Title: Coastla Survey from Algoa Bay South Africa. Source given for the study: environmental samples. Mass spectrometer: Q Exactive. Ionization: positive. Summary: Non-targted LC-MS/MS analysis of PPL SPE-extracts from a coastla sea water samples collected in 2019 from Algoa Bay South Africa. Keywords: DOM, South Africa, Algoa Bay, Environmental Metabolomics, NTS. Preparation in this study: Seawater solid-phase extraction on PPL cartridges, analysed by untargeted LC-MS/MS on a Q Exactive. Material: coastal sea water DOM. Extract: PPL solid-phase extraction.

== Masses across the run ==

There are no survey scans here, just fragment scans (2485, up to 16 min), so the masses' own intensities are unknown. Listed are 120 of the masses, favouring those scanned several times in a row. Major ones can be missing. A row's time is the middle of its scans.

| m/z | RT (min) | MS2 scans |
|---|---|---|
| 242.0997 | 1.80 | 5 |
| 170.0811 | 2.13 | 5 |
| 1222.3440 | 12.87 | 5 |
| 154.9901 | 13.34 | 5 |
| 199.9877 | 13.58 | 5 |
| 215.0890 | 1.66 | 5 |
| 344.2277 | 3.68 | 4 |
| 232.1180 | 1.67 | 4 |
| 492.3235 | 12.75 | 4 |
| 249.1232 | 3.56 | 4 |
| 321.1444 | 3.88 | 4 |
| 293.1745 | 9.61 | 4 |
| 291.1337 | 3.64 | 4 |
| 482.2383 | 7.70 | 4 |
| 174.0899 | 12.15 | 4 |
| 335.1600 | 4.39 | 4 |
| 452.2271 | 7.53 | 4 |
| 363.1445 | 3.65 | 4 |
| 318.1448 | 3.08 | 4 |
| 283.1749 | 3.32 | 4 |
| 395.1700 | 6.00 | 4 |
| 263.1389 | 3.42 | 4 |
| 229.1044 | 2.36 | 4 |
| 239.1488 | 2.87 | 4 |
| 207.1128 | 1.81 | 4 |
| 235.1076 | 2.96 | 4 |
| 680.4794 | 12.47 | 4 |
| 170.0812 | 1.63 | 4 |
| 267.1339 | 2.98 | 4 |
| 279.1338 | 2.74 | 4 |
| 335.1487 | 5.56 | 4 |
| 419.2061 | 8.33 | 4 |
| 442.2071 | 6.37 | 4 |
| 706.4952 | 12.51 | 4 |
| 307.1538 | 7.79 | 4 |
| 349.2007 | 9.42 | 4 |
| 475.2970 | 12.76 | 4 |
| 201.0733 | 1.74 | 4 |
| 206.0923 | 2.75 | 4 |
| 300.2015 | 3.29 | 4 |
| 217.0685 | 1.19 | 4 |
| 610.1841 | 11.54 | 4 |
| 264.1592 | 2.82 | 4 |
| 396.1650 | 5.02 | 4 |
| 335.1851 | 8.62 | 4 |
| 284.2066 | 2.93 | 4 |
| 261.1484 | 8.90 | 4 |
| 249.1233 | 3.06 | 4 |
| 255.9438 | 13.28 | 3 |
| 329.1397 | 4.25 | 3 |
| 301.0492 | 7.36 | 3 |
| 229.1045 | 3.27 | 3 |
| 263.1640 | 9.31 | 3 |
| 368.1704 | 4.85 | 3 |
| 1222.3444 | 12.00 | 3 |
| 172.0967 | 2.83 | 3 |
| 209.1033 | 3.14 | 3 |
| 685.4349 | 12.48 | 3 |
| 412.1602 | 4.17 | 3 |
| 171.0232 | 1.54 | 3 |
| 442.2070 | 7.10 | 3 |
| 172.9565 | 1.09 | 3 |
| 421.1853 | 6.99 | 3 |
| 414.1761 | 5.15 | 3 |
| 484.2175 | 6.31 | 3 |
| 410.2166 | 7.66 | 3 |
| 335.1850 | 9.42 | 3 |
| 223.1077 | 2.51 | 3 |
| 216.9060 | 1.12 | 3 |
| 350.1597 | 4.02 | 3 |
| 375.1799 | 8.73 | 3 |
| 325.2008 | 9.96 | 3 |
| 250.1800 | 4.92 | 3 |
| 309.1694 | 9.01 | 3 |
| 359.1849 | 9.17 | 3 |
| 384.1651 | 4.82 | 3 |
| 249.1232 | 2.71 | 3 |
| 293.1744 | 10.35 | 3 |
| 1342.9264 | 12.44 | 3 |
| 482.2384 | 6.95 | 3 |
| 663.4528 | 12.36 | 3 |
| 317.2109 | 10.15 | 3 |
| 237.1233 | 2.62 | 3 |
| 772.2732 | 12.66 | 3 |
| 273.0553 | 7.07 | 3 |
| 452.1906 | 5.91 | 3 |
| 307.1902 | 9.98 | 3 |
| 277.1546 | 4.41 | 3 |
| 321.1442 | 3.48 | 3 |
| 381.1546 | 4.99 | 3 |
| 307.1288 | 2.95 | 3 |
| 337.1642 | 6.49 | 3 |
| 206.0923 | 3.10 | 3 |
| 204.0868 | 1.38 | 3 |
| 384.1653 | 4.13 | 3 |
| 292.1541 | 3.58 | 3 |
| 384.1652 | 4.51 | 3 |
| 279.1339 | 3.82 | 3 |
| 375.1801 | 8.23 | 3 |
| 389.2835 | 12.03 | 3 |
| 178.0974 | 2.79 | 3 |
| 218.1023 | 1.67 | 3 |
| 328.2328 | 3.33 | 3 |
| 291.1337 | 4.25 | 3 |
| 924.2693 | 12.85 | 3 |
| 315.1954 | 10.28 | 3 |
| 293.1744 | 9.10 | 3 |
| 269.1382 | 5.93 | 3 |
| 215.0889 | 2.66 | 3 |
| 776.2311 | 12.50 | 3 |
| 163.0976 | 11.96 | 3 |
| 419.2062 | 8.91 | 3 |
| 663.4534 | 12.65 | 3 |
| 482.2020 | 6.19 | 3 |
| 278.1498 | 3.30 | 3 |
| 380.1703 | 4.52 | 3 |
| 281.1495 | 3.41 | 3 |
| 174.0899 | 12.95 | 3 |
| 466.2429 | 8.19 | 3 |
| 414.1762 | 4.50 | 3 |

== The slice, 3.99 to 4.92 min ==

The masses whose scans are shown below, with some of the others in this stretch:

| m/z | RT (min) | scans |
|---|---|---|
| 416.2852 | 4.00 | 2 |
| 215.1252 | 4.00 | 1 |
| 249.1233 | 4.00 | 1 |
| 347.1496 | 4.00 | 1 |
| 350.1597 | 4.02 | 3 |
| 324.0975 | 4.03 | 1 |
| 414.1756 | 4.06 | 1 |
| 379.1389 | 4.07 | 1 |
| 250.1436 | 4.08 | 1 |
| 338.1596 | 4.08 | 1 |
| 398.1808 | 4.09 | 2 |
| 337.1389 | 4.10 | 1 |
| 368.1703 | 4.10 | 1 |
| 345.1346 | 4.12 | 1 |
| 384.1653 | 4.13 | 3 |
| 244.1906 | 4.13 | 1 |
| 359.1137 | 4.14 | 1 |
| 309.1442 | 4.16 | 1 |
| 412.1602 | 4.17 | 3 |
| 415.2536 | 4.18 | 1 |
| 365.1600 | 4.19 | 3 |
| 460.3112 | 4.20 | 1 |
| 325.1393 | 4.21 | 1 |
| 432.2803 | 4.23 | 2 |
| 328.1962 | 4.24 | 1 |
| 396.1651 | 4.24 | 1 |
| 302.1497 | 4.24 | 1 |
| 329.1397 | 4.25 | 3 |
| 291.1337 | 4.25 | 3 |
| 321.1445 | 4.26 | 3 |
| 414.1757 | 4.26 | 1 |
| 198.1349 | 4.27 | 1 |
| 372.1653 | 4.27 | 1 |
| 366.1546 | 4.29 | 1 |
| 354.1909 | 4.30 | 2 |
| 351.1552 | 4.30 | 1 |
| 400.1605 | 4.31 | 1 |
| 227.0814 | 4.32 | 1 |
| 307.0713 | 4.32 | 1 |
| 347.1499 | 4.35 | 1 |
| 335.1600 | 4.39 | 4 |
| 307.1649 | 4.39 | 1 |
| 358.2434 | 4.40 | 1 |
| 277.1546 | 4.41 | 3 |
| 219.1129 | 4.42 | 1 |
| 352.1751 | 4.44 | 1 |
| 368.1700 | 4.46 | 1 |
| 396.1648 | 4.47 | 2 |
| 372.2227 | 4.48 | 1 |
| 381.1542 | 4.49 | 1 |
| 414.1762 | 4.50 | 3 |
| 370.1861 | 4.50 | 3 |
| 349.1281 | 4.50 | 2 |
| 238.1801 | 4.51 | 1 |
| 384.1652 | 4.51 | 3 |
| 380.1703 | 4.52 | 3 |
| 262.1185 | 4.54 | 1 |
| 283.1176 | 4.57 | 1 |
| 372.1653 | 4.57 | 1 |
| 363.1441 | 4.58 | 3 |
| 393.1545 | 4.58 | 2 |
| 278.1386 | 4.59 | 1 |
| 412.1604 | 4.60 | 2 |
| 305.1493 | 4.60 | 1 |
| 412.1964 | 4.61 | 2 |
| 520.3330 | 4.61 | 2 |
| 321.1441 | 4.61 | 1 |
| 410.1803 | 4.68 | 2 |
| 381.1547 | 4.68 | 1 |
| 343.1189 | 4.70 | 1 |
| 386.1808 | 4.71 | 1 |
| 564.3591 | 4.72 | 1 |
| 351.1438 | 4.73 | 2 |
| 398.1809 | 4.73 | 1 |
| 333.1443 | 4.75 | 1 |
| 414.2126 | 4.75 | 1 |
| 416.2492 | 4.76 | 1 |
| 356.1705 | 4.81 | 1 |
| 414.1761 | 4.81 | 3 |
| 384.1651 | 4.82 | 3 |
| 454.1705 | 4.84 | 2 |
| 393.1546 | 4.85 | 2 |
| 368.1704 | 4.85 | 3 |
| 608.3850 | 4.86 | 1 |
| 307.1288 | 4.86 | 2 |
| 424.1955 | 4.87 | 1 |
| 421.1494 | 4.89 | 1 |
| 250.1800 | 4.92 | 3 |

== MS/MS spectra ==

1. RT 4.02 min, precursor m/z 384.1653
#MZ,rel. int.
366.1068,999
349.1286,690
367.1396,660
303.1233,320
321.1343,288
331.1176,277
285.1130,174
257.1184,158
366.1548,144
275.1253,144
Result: Neutral losses: NH3 to 367.1396, H2O to 366.1548, H2O + NH3 to 349.1286. No confident formula. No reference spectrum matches.

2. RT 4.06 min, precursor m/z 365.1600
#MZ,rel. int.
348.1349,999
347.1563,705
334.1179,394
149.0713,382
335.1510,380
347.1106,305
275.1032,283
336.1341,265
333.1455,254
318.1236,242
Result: Neutral losses: NH3 to 348.1349, CH2O to 335.1510, CH5N to 334.1179. No confident formula. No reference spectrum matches.

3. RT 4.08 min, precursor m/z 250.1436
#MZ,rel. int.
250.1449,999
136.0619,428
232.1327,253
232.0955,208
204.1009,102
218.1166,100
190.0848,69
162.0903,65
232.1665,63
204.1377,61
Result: The ion is C14H20NO3+.

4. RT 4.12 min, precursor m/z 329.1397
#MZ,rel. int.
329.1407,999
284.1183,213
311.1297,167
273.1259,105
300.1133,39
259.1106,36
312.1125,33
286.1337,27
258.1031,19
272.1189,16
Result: The ion is C20H17N4O+.
Peak formulas, by exact mass: 329.1407 precursor; 312.1125 C20H14N3O+ (NH3 lost); 311.1297 C20H15N4+ (H2O lost); 300.1133 C19H14N3O+ (CH3N lost); 286.1337 C19H16N3+ (HNCO lost); 284.1183 C19H14N3+ (CH3NO lost); 273.1259 C18H15N3+•; 272.1189 C18H14N3+ (C2H3NO lost); 259.1106 C17H13N3+•; 258.1031 C17H12N3+ (C3H5NO lost)

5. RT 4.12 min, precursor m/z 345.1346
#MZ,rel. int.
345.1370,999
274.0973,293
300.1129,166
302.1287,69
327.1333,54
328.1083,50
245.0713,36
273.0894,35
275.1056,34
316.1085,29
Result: The ion is C20H17N4O2+.
Peak formulas, by exact mass: 345.1370 precursor; 328.1083 C20H14N3O2+ (NH3 lost); 316.1085 C19H14N3O2+ (CH3N lost); 302.1287 C19H16N3O+ (HNCO lost); 300.1129 C19H14N3O+ (CH3NO lost); 275.1056 C17H13N3O+•; 274.0973 C17H12N3O+ (C3H5NO lost); 273.0894 C17H11N3O+•; 245.0713 C16H9N2O+

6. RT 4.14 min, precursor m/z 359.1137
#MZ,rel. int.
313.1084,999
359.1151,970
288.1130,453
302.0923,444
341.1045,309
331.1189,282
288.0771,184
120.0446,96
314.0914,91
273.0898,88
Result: The ion is C20H15N4O3+.
Peak formulas, by exact mass: 359.1151 precursor; 341.1045 C20H13N4O2+ (H2O lost); 331.1189 C19H15N4O2+ (CO lost); 313.1084 C19H13N4O+ (CH2O2 lost); 302.0923 C18H12N3O2+ (C2H3NO lost); 288.1130 C18H14N3O+ (C2HNO2 lost); 288.0771 C17H10N3O2+ (C3H5NO lost); 120.0446 C7H6NO+

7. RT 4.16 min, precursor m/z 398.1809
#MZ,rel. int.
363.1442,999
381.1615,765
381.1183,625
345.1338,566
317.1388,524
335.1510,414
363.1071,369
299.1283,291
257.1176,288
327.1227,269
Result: Likely formula C19H24O8 ([M+NH4]+, ion C19H28NO8+).
Peak formulas, by exact mass: 363.1442 C19H23O7+ (H2O + NH3 lost); 345.1338 C19H21O6+ (2 H2O + NH3 lost); 327.1227 C19H19O5+; 317.1388 C18H21O5+; 299.1283 C18H19O4+; 257.1176 C16H17O3+

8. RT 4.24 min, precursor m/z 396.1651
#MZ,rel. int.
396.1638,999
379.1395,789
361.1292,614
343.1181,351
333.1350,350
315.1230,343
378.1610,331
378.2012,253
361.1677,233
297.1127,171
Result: Likely formula C19H22O8 ([M+NH4]+, ion C19H26NO8+).
Peak formulas, by exact mass: 396.1638 precursor; 379.1395 C19H23O8+ (NH3 lost); 361.1292 C19H21O7+ (H2O + NH3 lost); 343.1181 C19H19O6+ (2 H2O + NH3 lost); 315.1230 C18H19O5+; 297.1127 C18H17O4+

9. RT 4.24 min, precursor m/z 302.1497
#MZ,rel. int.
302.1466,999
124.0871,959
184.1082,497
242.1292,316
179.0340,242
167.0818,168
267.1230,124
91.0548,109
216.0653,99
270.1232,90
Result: Neutral losses: C2H4O2 to 242.1292. Candidate ion formulas, none certain: C16H20N3O3+ 0.88. If right, neutral C16H19N3O3, [M+H]+. If C16H20N3O3+: assigned product ions: 270.1232 C15H16N3O2+, 242.1292 C14H16N3O+, 216.0653 C12H10NO3+, 184.1082 C8H14N3O2+, 167.0818 C8H11N2O2+, 124.0871 C6H10N3+, 91.0548 C7H7+. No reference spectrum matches.

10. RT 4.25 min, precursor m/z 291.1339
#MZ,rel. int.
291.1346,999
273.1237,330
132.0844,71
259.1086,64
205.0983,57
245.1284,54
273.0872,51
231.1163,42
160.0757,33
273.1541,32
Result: The ion is C15H19N2O4+.
Peak formulas, by exact mass: 291.1346 precursor; 273.1237 C15H17N2O3+ (H2O lost); 259.1086 C14H15N2O3+ (CH4O lost); 245.1284 C14H17N2O2+ (CH2O2 lost); 205.0983 C11H13N2O2+ (C4H6O2 lost); 160.0757 C10H10NO+

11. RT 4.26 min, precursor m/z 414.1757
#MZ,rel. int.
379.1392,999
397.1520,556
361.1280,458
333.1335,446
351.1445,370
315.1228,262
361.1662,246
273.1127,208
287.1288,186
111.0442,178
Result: Likely formula C19H24O9 ([M+NH4]+, ion C19H28NO9+).
Peak formulas, by exact mass: 379.1392 C19H23O8+ (H2O + NH3 lost); 361.1280 C19H21O7+ (2 H2O + NH3 lost); 351.1445 C18H23O7+ (CH5NO2 lost); 333.1335 C18H21O6+; 315.1228 C18H19O5+; 287.1288 C17H19O4+; 273.1127 C16H17O4+; 111.0442 C6H7O2+

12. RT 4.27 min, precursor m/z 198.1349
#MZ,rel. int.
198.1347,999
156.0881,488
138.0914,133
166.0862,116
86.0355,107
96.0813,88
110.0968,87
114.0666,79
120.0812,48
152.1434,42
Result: Likely formula C8H15N5O ([M+H]+, ion C8H16N5O+).
Peak formulas, by exact mass: 198.1347 precursor; 156.0881 C5H10N5O+ (C3H6 lost); 114.0666 C4H8N3O+ (C4H8N2 lost); 96.0813 C6H10N+
Structure candidates for C8H15N5O [M+H]+, most likely first: Atrazine-2-hydroxy, CCNc1nc(O)nc(NC(C)C)n1, p=0.24; none of these, p=0.76

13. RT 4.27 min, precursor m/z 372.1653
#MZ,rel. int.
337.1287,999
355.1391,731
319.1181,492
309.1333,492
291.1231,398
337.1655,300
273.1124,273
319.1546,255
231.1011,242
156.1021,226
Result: The ion is C17H26NO8+.
Peak formulas, by exact mass: 355.1391 C17H23O8+ (NH3 lost); 337.1287 C17H21O7+ (H2O + NH3 lost); 319.1181 C17H19O6+ (2 H2O + NH3 lost); 309.1333 C16H21O6+ (CH5NO2 lost); 291.1231 C16H19O5+; 273.1124 C16H17O4+; 231.1011 C14H15O3+; 156.1021 C8H14NO2+

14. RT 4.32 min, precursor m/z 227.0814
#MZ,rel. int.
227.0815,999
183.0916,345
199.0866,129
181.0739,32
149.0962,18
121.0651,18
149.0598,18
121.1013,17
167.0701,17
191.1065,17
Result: Formula only (level 4): C13H10N2O2, [M+H]+.
Peak formulas, by exact mass: 227.0815 precursor; 199.0866 C12H11N2O+ (CO lost); 183.0916 C12H11N2+ (CO2 lost); 149.0598 C9H9O2+ (C4H2N2 lost)

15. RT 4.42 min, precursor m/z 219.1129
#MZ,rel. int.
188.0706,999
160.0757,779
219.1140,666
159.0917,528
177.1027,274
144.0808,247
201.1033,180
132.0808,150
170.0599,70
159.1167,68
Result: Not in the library, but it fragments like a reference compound (O=C(O)CNCc1c[nH]c2ccccc12) offset by +14.0157 = +CH2. 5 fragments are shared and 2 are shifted. That gives C12H14N2O2 ([M+H]+). The link is tentative.
Peak formulas, by exact mass: 219.1140 precursor; 188.0706 C11H10NO2+ (CH5N lost); 170.0599 C11H8NO+; 160.0757 C10H10NO+ (C2H5NO lost); 159.0917 C10H11N2+ (C2H4O2 lost); 144.0808 C10H10N+ (C2H5NO2 lost); 132.0808 C9H10N+ (C3H5NO2 lost)

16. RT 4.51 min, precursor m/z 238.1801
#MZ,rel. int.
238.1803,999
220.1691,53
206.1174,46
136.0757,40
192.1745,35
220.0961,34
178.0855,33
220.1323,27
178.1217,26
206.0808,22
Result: The ion is C14H24NO2+.
Peak formulas, by exact mass: 238.1803 precursor; 220.1691 C14H22NO+ (H2O lost); 192.1745 C13H22N+ (CH2O2 lost); 136.0757 C8H10NO+

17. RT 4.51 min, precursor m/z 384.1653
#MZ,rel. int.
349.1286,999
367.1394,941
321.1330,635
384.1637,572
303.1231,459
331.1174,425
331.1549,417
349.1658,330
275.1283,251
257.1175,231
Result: The ion is C18H26NO8+.
Peak formulas, by exact mass: 384.1637 precursor; 367.1394 C18H23O8+ (NH3 lost); 349.1286 C18H21O7+ (H2O + NH3 lost); 331.1174 C18H19O6+ (2 H2O + NH3 lost); 321.1330 C17H21O6+ (CH5NO2 lost); 303.1231 C17H19O5+; 275.1283 C16H19O4+; 257.1175 C16H17O3+

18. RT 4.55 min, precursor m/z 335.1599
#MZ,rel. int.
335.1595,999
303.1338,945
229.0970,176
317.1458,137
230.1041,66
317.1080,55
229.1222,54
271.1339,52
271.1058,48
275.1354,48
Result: Best ion formula, uncertain: C17H23N2O5+.
Peak formulas, by exact mass: 335.1595 precursor; 303.1338 C16H19N2O4+ (CH4O lost); 229.1222 C15H17O2+; 229.0970 C13H13N2O2+

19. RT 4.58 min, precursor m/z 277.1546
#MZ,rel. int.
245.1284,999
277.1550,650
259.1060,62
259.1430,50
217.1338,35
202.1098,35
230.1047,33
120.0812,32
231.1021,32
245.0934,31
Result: Best ion formula, uncertain: C15H21N2O3+.
Peak formulas, by exact mass: 277.1550 precursor; 245.1284 C14H17N2O2+ (CH4O lost)
Structure candidates for C15H20N2O3 [M+H]+, most likely first: COC12ONC(c3ccccc3O)C1N1CCC2CC1, p=0.17; none of these, p=0.83

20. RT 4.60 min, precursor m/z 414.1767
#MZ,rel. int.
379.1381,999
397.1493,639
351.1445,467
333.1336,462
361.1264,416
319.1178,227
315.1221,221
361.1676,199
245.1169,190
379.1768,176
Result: Likely formula C19H24O9 ([M+NH4]+, ion C19H28NO9+).
Peak formulas, by exact mass: 397.1493 C19H25O9+ (NH3 lost); 379.1381 C19H23O8+ (H2O + NH3 lost); 351.1445 C18H23O7+ (CH5NO2 lost); 333.1336 C18H21O6+; 319.1178 C17H19O6+; 315.1221 C18H19O5+; 245.1169 C15H17O3+

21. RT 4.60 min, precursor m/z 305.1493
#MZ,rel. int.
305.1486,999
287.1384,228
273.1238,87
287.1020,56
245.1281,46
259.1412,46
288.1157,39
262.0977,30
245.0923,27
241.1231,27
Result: Best ion formula, uncertain: C16H21N2O4+.
Peak formulas, by exact mass: 305.1486 precursor; 287.1384 C16H19N2O3+ (H2O lost); 273.1238 C15H17N2O3+ (CH4O lost); 245.1281 C14H17N2O2+ (C2H4O2 lost); 245.0923 C13H13N2O3+ (C3H8O lost)

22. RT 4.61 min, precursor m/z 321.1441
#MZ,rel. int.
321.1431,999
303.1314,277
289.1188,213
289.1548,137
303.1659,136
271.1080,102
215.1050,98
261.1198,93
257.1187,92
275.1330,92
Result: Best ion formula, uncertain: C16H21N2O5+.
Peak formulas, by exact mass: 321.1431 precursor; 289.1188 C15H17N2O4+ (CH4O lost); 271.1080 C15H15N2O3+
Structure candidates for C16H20N2O5 [M+H]+, most likely first: COCCNC(=O)c1onc(-c2ccc(OC)cc2)c1C(C)O, p=0.18; COCCNC(=O)c1c(-c2ccc(OC)cc2)noc1C(C)O, p=0.08; none of these, p=0.74

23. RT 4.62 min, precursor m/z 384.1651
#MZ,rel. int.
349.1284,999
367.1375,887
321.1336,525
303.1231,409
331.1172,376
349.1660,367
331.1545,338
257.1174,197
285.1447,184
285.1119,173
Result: Likely formula C18H22O8 ([M+NH4]+, ion C18H26NO8+).
Peak formulas, by exact mass: 349.1284 C18H21O7+ (H2O + NH3 lost); 331.1172 C18H19O6+ (2 H2O + NH3 lost); 321.1336 C17H21O6+ (CH5NO2 lost); 303.1231 C17H19O5+; 285.1119 C17H17O4+; 257.1174 C16H17O3+

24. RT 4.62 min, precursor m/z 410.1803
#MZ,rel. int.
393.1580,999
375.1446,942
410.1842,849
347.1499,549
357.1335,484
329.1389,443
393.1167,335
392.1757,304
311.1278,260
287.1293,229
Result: Neutral losses: H2O + NH3 to 375.1446. No confident formula. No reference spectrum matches.

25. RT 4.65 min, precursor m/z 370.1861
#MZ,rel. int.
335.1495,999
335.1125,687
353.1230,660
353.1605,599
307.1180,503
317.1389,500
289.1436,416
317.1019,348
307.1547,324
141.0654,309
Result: The ion is C18H28NO7+.
Peak formulas, by exact mass: 353.1605 C18H25O7+ (NH3 lost); 335.1495 C18H23O6+ (H2O + NH3 lost); 317.1389 C18H21O5+ (2 H2O + NH3 lost); 307.1547 C17H23O5+ (CH5NO2 lost); 307.1180 C16H19O6+; 289.1436 C17H21O4+

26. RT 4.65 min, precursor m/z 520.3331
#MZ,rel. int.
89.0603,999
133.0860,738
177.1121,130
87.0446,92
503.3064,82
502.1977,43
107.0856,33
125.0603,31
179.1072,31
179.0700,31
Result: C22H46O12, [M+NH4]+: undecaethylene glycol or an isomer (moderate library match). O(CCOCCOCCO)CCOCCOCCOCCOCCOCCOCCOCCO. Compound class: Organic oxygen compounds > Organooxygen compounds.
Peak formulas, by exact mass: 503.3064 C22H47O12+ (NH3 lost); 177.1121 C8H17O4+; 89.0603 C4H9O2+; 87.0446 C4H7O2+

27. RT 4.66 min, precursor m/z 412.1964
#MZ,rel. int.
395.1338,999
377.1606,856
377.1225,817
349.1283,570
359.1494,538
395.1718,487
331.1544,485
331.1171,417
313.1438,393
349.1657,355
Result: Likely formula C20H26O8 ([M+NH4]+, ion C20H30NO8+).
Peak formulas, by exact mass: 395.1718 C20H27O8+ (NH3 lost); 377.1606 C20H25O7+ (H2O + NH3 lost); 359.1494 C20H23O6+ (2 H2O + NH3 lost); 349.1657 C19H25O6+ (CH5NO2 lost); 349.1283 C18H21O7+; 331.1544 C19H23O5+; 331.1171 C18H19O6+; 313.1438 C19H21O4+

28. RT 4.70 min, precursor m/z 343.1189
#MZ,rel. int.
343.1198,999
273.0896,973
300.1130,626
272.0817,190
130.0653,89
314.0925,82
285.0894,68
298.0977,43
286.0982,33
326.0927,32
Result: The ion is C20H15N4O2+.
Peak formulas, by exact mass: 343.1198 precursor; 314.0925 C19H12N3O2+ (CH3N lost); 300.1130 C19H14N3O+ (HNCO lost); 298.0977 C19H12N3O+ (CH3NO lost); 273.0896 C17H11N3O+•; 272.0817 C17H10N3O+ (C3H5NO lost); 130.0653 C9H8N+

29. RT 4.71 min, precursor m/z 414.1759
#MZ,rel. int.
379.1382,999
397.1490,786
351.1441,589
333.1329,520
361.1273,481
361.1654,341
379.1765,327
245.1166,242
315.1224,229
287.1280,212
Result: Likely formula C19H24O9 ([M+NH4]+, ion C19H28NO9+).
Peak formulas, by exact mass: 397.1490 C19H25O9+ (NH3 lost); 379.1382 C19H23O8+ (H2O + NH3 lost); 351.1441 C18H23O7+ (CH5NO2 lost); 333.1329 C18H21O6+; 315.1224 C18H19O5+; 287.1280 C17H19O4+; 245.1166 C15H17O3+

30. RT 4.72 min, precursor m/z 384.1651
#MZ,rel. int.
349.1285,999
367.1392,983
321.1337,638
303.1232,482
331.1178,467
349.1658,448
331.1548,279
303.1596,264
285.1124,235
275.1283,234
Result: The ion is C18H26NO8+.
Peak formulas, by exact mass: 367.1392 C18H23O8+ (NH3 lost); 349.1285 C18H21O7+ (H2O + NH3 lost); 331.1178 C18H19O6+ (2 H2O + NH3 lost); 321.1337 C17H21O6+ (CH5NO2 lost); 303.1232 C17H19O5+; 285.1124 C17H17O4+; 275.1283 C16H19O4+

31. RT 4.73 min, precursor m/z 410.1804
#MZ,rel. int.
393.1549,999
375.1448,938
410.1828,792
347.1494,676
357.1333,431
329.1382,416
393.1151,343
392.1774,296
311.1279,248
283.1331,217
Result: Likely formula C20H24O8 ([M+NH4]+, ion C20H28NO8+).
Peak formulas, by exact mass: 410.1828 precursor; 393.1549 C20H25O8+ (NH3 lost); 375.1448 C20H23O7+ (H2O + NH3 lost); 357.1333 C20H21O6+ (2 H2O + NH3 lost); 347.1494 C19H23O6+ (CH5NO2 lost); 329.1382 C19H21O5+; 311.1279 C19H19O4+; 283.1331 C18H19O3+

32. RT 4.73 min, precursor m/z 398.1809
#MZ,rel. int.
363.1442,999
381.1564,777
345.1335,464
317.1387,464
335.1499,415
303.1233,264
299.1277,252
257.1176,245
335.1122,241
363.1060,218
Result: Likely formula C19H24O8 ([M+NH4]+, ion C19H28NO8+).
Peak formulas, by exact mass: 363.1442 C19H23O7+ (H2O + NH3 lost); 345.1335 C19H21O6+ (2 H2O + NH3 lost); 335.1499 C18H23O6+ (CH5NO2 lost); 335.1122 C17H19O7+; 317.1387 C18H21O5+; 303.1233 C17H19O5+; 299.1277 C18H19O4+; 257.1176 C16H17O3+

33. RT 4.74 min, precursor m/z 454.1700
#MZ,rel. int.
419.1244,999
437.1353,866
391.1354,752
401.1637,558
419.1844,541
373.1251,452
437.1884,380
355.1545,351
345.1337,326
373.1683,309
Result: Likely formula C21H24O10 ([M+NH4]+, ion C21H28NO10+).

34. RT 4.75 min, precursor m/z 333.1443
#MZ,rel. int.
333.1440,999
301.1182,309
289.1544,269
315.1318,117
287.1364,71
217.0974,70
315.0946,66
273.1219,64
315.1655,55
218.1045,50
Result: Best ion formula, uncertain: C17H21N2O5+.
Peak formulas, by exact mass: 333.1440 precursor; 301.1182 C16H17N2O4+ (CH4O lost); 289.1544 C16H21N2O3+ (CO2 lost); 218.1045 C12H14N2O2+•; 217.0974 C12H13N2O2+

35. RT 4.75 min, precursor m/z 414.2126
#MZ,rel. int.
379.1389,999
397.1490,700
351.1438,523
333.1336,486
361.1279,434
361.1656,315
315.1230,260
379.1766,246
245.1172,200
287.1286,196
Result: Likely formula C20H28O8 ([M+NH4]+, ion C20H32NO8+).
Peak formulas, by exact mass: 379.1766 C20H27O7+ (H2O + NH3 lost); 361.1656 C20H25O6+ (2 H2O + NH3 lost); 351.1438 C18H23O7+; 333.1336 C18H21O6+; 315.1230 C18H19O5+; 287.1286 C17H19O4+

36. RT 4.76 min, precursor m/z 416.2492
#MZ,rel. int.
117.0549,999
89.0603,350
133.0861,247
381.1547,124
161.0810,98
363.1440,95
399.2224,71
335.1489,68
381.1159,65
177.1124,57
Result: Tentatively COC(=O)COCCOCCOCCOCCOCCOCCOCCO or a related isomer (C17H34O10, [M+NH4]+).
Peak formulas, by exact mass: 399.2224 C17H35O10+ (NH3 lost); 177.1124 C8H17O4+; 161.0810 C7H13O4+; 117.0549 C5H9O3+; 89.0603 C4H9O2+
Structure candidates for C17H34O10 [M+NH4]+, most likely first: COC(=O)COCCOCCOCCOCCOCCOCCOCCO, p=0.38; none of these, p=0.62

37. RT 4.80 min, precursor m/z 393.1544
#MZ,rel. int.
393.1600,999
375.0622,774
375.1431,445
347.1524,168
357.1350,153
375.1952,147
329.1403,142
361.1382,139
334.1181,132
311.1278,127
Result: Neutral losses: 2 H2O to 357.1350. No confident formula. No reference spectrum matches.

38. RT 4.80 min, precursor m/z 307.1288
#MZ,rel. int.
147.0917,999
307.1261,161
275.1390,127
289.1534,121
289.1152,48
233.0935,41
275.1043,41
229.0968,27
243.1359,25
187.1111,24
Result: Best ion formula, uncertain: C15H19N2O5+.
Peak formulas, by exact mass: 307.1261 precursor; 147.0917 C9H11N2+

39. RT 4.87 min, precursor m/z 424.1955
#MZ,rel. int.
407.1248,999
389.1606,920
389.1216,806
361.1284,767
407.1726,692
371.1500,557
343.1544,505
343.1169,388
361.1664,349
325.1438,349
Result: Likely formula C21H26O8 ([M+NH4]+, ion C21H30NO8+).
Peak formulas, by exact mass: 389.1606 C21H25O7+ (H2O + NH3 lost); 371.1500 C21H23O6+ (2 H2O + NH3 lost); 361.1284 C19H21O7+; 343.1544 C20H23O5+; 343.1169 C19H19O6+; 325.1438 C20H21O4+

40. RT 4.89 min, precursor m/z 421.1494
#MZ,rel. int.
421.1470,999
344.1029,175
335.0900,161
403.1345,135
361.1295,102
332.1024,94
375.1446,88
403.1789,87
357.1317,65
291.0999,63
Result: Neutral losses: CH2O2 to 375.1446, C2H4O2 to 361.1295. No confident formula. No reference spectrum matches.

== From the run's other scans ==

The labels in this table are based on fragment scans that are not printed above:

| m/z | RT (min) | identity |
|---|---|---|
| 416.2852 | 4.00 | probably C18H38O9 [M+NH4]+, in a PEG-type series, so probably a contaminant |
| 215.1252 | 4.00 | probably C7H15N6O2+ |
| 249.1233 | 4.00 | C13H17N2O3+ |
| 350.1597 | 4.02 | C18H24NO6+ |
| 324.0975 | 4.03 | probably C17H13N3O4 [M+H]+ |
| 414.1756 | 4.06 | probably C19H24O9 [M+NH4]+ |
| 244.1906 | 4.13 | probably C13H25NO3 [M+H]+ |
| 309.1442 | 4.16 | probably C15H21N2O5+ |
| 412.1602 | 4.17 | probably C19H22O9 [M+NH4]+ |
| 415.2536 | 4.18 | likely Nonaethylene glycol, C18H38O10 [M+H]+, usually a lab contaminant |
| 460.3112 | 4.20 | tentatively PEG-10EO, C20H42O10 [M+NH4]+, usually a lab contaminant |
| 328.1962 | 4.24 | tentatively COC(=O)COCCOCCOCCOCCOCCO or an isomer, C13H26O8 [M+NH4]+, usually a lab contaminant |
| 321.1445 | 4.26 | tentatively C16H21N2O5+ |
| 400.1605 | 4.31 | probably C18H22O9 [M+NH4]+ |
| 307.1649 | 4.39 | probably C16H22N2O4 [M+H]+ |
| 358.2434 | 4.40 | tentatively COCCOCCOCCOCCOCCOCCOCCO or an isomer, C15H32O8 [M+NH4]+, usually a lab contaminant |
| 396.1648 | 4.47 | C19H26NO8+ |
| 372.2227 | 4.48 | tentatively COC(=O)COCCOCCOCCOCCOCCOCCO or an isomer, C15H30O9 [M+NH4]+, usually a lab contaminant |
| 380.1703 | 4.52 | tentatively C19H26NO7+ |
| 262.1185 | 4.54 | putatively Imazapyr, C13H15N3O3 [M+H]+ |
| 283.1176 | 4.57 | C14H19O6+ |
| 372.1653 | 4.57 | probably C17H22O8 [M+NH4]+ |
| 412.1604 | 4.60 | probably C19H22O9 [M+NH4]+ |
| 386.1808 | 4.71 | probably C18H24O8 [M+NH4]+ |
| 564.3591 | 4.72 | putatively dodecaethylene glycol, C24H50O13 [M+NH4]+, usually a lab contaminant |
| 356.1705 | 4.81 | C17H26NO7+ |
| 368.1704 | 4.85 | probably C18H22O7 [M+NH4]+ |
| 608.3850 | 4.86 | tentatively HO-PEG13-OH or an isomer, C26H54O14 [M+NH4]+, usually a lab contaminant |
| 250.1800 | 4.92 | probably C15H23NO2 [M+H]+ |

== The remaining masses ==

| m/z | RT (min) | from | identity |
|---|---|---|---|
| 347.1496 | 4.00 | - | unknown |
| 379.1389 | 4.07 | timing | probably [M+H-H2O]+ of the molecule that gives 414.1756 (C19H24O9) |
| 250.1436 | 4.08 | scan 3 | probably C14H20NO3+ |
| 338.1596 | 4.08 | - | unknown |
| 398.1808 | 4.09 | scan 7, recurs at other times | probably C19H24O8 [M+NH4]+ (perhaps background, or a peak's tail) |
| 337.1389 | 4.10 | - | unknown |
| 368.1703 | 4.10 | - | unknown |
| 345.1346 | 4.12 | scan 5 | C20H17N4O2+ |
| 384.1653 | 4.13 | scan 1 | unknown |
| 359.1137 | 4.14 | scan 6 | C20H15N4O3+ |
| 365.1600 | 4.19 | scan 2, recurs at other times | unknown (perhaps background, or a peak's tail) |
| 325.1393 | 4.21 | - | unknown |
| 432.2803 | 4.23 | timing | probably [M+NH4]+ of the molecule that gives 415.2536 (likely Nonaethylene glycol), usually a lab contaminant |
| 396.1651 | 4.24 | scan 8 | probably C19H22O8 [M+NH4]+ |
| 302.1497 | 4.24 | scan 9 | unknown |
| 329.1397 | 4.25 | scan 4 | C20H17N4O+ |
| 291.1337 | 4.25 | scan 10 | C15H19N2O4+ |
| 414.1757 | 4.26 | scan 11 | probably C19H24O9 [M+NH4]+ |
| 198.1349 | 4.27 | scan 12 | probably C8H15N5O [M+H]+ |
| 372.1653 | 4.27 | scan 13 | C17H26NO8+ |
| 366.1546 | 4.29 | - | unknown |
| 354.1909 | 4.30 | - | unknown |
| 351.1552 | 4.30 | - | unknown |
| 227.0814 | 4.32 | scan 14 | probably C13H10N2O2 [M+H]+ |
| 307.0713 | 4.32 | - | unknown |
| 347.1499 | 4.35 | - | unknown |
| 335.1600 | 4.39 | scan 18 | tentatively C17H23N2O5+ |
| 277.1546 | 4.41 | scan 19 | tentatively C15H21N2O3+ |
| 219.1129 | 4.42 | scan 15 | probably C12H14N2O2 [M+H]+ |
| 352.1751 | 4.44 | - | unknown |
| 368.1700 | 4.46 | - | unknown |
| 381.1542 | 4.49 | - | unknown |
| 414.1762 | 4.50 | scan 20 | probably C19H24O9 [M+NH4]+ |
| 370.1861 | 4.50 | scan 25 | C18H28NO7+ |
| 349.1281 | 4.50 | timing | probably [M+H-H2O]+ of the molecule that gives 384.1652 (C18H22O8) |
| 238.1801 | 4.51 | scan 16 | C14H24NO2+ |
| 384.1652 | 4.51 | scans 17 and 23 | probably C18H22O8 [M+NH4]+ |
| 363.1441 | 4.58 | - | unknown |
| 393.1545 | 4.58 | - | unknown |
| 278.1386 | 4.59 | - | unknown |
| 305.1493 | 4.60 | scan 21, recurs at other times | tentatively C16H21N2O4+ (perhaps background, or a peak's tail) |
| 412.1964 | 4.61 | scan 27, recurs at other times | probably C20H26O8 [M+NH4]+ (perhaps background, or a peak's tail) |
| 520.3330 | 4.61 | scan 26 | tentatively undecaethylene glycol or an isomer, C22H46O12 [M+NH4]+, usually a lab contaminant |
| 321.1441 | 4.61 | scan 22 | tentatively C16H21N2O5+ |
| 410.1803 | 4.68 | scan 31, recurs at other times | probably C20H24O8 [M+NH4]+ (perhaps background, or a peak's tail) |
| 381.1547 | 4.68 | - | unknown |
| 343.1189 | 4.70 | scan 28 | C20H15N4O2+ |
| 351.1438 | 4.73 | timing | probably [M+H-H2O]+ of the molecule that gives 386.1808 (C18H24O8) |
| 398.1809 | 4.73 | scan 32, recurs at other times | probably C19H24O8 [M+NH4]+ (perhaps background, or a peak's tail) |
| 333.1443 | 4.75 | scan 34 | tentatively C17H21N2O5+ |
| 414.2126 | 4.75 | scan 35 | probably C20H28O8 [M+NH4]+ |
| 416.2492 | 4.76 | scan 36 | tentatively COC(=O)COCCOCCOCCOCCOCCOCCOCCO or an isomer, C17H34O10 [M+NH4]+, usually a lab contaminant |
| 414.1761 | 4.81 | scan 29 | probably C19H24O9 [M+NH4]+ |
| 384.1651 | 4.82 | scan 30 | C18H26NO8+ |
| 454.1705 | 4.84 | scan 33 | probably C21H24O10 [M+NH4]+ |
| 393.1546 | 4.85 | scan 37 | unknown |
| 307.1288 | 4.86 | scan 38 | tentatively C15H19N2O5+ |
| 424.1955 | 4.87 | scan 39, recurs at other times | probably C21H26O8 [M+NH4]+ (perhaps background, or a peak's tail) |
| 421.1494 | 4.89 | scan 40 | unknown |

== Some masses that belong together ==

- At 4.06 min, 2 masses probably come from one molecule, C19H24O9: 414.1756 [M+NH4]+ and 379.1389 [M+H-H2O]+.
- At 4.18 min, 2 masses probably come from one molecule, likely Nonaethylene glycol (C18H38O10), usually a lab contaminant: 415.2536 [M+H]+ and 432.2803 [M+NH4]+.
- At 4.51 min, 2 masses probably come from one molecule, C18H22O8: 384.1652 [M+NH4]+ and 349.1281 [M+H-H2O]+.
- At 4.71 min, 2 masses probably come from one molecule, C18H24O8: 386.1808 [M+NH4]+ and 351.1438 [M+H-H2O]+.